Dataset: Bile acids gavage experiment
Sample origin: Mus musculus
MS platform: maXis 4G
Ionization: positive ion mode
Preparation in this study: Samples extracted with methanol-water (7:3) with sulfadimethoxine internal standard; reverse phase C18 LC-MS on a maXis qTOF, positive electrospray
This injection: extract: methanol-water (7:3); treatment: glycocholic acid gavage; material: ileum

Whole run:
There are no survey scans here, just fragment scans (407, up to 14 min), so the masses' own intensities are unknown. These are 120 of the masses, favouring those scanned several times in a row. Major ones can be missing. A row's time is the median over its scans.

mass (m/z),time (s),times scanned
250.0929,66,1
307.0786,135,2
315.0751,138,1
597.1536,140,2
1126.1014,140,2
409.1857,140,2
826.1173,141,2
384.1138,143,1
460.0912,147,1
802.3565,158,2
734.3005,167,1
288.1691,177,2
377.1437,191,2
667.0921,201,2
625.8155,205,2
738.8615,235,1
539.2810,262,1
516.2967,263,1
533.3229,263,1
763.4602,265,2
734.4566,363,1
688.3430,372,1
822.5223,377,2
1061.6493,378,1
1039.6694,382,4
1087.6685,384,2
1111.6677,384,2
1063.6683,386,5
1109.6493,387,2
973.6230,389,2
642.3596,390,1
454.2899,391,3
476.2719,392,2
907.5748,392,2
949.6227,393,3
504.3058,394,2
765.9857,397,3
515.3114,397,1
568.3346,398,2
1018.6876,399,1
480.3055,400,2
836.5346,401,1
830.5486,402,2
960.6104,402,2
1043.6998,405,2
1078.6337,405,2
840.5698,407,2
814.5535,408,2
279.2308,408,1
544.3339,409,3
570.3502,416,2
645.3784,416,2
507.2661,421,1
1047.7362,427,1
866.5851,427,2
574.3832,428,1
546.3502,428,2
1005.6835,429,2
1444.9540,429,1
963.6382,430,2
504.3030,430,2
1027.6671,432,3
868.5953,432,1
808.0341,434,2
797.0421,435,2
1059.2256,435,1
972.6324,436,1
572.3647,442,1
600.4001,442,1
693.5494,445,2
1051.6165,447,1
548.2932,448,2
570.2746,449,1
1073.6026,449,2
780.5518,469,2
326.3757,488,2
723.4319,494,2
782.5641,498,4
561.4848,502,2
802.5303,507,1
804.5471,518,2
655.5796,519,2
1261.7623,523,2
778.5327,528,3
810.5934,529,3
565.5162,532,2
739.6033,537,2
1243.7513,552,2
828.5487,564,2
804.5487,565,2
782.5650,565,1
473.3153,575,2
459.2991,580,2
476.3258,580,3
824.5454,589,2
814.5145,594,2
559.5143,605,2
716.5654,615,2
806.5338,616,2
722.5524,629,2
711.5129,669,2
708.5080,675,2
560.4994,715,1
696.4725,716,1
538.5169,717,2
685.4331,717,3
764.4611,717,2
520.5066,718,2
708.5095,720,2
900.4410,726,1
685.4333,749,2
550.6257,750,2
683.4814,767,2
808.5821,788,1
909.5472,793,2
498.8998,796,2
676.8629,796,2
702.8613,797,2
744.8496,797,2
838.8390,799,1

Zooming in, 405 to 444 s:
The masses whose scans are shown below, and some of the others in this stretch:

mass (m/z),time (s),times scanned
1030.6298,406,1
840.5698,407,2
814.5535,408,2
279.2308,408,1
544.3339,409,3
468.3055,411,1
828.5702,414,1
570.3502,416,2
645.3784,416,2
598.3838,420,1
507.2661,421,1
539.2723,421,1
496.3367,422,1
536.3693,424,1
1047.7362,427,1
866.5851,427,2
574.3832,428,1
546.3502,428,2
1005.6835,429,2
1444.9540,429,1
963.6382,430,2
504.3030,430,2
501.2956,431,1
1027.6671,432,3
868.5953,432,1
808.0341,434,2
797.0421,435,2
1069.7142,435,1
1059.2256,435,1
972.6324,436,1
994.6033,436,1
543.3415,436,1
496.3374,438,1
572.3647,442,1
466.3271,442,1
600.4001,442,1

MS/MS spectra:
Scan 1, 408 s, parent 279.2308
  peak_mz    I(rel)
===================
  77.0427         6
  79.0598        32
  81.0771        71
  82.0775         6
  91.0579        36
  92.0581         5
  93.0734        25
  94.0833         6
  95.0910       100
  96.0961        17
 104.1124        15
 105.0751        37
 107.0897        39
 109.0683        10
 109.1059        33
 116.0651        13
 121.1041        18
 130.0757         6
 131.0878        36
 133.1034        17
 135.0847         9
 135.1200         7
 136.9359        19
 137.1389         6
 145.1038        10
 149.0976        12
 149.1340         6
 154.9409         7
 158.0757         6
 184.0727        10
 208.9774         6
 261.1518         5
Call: The ion is C18H31O2+. Much of the strong signal is not assigned to this ion.

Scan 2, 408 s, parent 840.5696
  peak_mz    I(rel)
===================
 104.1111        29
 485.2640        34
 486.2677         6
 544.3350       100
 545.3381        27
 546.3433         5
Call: A weak lead: PC 36:2;O2, C44H84NO10P, [M+Na]+. Another ion of the same compound would help confirm this. (p = 0.61).
Assigned peaks:
- m/z 544.3350 C26H52NNaO7P+

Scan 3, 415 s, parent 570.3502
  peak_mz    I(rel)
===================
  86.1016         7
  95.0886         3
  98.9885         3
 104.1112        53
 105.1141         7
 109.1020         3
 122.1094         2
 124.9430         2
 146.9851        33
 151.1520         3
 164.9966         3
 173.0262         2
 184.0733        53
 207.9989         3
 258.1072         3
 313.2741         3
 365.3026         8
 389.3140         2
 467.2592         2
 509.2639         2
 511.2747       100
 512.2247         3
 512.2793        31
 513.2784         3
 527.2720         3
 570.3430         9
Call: The ion is C28H54NNaO7P+.

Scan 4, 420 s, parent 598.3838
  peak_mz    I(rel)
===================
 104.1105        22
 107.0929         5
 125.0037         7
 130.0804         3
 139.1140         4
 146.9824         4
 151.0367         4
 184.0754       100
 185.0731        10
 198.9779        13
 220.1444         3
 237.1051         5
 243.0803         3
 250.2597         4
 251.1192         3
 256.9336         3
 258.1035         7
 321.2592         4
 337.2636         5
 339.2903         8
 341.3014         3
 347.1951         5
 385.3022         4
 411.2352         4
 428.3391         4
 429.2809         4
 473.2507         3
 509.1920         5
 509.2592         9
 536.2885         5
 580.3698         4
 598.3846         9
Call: Likely the lipid LPC 24:5 (C32H56NO7P, [M+H]+). (p = 0.76).
Assigned peaks:
- m/z 598.3846 C32H57NO7P+ precursor
- m/z 339.2903 C21H39O3+
- m/z 184.0754 C12H10NO+

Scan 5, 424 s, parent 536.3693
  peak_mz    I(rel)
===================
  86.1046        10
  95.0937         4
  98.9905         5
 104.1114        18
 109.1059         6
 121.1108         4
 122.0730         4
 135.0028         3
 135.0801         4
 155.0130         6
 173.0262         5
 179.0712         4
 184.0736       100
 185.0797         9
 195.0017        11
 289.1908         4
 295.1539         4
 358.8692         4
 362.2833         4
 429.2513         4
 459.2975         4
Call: A weak lead: LPC 19:1, C27H54NO7P, [M+H]+. A better scan would help confirm this. (p = 0.66).
Assigned peaks:
- m/z 184.0736 C5H15NO4P+

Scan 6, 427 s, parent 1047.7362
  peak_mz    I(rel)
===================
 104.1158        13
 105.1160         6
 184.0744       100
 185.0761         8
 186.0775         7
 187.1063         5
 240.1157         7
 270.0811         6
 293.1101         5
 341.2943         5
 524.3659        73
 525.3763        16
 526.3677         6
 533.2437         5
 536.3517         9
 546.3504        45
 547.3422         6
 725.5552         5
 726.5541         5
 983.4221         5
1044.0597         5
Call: Tentative composition C52H109N2O14P2+. Much of the strong signal is not assigned to this ion.

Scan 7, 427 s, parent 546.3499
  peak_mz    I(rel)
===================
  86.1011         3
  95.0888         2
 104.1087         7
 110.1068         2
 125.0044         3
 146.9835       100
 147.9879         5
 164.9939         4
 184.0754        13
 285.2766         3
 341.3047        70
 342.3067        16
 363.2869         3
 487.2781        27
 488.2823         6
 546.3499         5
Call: Likely the lipid LPC 18:0 (C26H54NO7P, [M+Na]+). (p = 0.77).
Assigned peaks:
- m/z 546.3499 C26H54NNaO7P+ precursor
- m/z 487.2781 C23H45NaO7P+ loss of C3H9N
- m/z 341.3047 C21H41O3+
- m/z 184.0754 C12H10NO+
- m/z 146.9835 C4H4O4P+

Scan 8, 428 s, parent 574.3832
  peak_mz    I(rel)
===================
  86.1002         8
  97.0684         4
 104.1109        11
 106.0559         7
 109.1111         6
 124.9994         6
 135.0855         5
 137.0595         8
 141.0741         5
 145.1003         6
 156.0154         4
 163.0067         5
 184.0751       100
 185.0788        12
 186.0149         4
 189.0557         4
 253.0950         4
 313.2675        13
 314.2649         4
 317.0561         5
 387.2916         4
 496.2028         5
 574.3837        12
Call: Ion C30H57NO7P+, likely [M+H]+ of C30H56NO7P; structure open. A better scan would help confirm this. (p = 0.73).
Assigned peaks:
- m/z 574.3837 C30H57NO7P+ precursor
- m/z 189.0557 C11H9O3+
- m/z 184.0751 C12H10NO+
- m/z 137.0595 C8H9O2+
- m/z 124.9994 C2H6O4P+

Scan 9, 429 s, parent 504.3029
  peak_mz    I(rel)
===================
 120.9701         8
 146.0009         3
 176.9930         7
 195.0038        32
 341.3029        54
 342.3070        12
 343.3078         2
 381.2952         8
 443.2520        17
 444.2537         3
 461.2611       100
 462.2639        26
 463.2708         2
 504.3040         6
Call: The ion is C23H48NNaO7P+. A better scan would help confirm this.

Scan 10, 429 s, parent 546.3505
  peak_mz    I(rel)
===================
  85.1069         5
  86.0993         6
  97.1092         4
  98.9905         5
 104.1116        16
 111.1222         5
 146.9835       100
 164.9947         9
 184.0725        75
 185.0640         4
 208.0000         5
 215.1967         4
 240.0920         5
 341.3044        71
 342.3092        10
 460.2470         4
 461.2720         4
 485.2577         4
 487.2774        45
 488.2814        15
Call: Likely the lipid LPC 18:0 (C26H54NO7P, [M+Na]+). (p = 0.77).
Assigned peaks:
- m/z 487.2774 C23H45NaO7P+ loss of C3H9N
- m/z 460.2470 C20H40NNaO7P+ loss of C6H14
- m/z 341.3044 C21H41O3+
- m/z 146.9835 C4H4O4P+

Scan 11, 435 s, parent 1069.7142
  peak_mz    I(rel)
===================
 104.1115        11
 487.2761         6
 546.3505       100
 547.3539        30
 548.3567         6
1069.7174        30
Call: The ion is C52H108N2NaO14P2+. Another ion of the same compound would help confirm this. Much of the strong signal is not assigned to this ion.

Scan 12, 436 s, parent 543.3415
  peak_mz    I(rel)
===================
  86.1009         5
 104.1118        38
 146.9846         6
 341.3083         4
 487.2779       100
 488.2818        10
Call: Likely the lipid LPS 18:0 (C24H48NO9P, [M+NH4]+). Another ion of the same compound would help confirm this. (p = 0.70).
Assigned peaks:
- m/z 487.2779 C20H44N2O9P+ loss of C4H8
- m/z 146.9846 C4H4O4P+

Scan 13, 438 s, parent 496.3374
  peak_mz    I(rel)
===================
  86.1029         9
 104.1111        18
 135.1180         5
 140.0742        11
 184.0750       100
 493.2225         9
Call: Tentative composition C24H51NO7P+. (p = 0.85).
Assigned peaks:
- m/z 184.0750 C12H10NO+
- m/z 135.1180 C10H15+

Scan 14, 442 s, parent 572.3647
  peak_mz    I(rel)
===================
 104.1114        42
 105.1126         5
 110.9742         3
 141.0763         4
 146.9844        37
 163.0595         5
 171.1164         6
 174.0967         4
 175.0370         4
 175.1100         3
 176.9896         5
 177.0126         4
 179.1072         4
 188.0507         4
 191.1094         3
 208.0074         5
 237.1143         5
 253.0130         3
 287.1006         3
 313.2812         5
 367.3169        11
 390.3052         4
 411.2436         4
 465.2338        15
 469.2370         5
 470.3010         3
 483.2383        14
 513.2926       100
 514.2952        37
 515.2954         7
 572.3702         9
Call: The ion is C28H56NNaO7P+. A better scan would help confirm this.

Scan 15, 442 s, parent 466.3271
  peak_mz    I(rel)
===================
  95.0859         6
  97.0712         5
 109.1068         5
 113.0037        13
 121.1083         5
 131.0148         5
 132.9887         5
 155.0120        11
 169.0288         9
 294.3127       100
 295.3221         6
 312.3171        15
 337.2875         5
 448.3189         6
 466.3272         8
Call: The ion is C23H49NO6P+.

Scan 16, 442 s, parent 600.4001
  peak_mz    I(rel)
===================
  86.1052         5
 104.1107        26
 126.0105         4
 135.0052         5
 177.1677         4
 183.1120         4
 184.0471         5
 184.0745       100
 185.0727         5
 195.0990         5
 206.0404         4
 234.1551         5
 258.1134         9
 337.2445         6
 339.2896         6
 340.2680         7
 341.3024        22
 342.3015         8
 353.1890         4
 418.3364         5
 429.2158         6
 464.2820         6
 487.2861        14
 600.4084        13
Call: A weak lead: LPC 24:4, C32H58NO7P, [M+H]+. A better scan would help confirm this. (p = 0.58).
Assigned peaks:
- m/z 600.4084 C32H59NO7P+ precursor
- m/z 353.1890 C19H30O4P+
- m/z 342.3015 C20H40NO3+
- m/z 339.2896 C21H39O3+
- m/z 258.1134 C15H16NO3+
- m/z 184.0745 C5H15NO4P+

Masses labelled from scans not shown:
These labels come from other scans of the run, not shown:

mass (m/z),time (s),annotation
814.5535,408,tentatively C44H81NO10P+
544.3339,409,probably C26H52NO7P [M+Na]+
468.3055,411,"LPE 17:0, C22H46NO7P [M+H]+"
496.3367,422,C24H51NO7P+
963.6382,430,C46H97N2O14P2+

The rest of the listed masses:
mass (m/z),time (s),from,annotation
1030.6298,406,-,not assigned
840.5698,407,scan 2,"tentatively PC 36:2;O2, C44H84NO10P [M+Na]+"
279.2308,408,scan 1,probably C18H31O2+ (the spectrum may be mixed)
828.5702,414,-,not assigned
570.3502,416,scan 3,probably C28H54NNaO7P+
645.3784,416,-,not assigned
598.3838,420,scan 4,"likely LPC 24:5, C32H56NO7P [M+H]+"
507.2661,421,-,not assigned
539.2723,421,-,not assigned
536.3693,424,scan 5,"tentatively LPC 19:1, C27H54NO7P [M+H]+"
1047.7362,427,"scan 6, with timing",probably [2M+H]+ of the molecule that gives 546.3502 (likely LPC 18:0)
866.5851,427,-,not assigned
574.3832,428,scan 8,probably C30H56NO7P [M+H]+
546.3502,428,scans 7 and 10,"likely LPC 18:0, C26H54NO7P [M+Na]+"
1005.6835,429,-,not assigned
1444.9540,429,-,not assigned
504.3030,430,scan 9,probably C23H48NNaO7P+
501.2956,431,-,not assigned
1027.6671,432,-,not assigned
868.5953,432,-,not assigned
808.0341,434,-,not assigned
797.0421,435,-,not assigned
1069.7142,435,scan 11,probably C52H108N2NaO14P2+ (the spectrum may be mixed)
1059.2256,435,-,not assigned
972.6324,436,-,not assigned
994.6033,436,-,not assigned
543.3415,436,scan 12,"likely LPS 18:0, C24H48NO9P [M+NH4]+"
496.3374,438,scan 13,tentatively C24H51NO7P+
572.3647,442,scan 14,probably C28H56NNaO7P+
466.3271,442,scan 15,probably C23H49NO6P+
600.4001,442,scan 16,"tentatively LPC 24:4, C32H58NO7P [M+H]+"

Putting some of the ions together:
- At 428 s, 2 masses probably come from one molecule, likely LPC 18:0 (C26H54NO7P): 546.3502 [M+Na]+ and 1047.7362 [2M+H]+.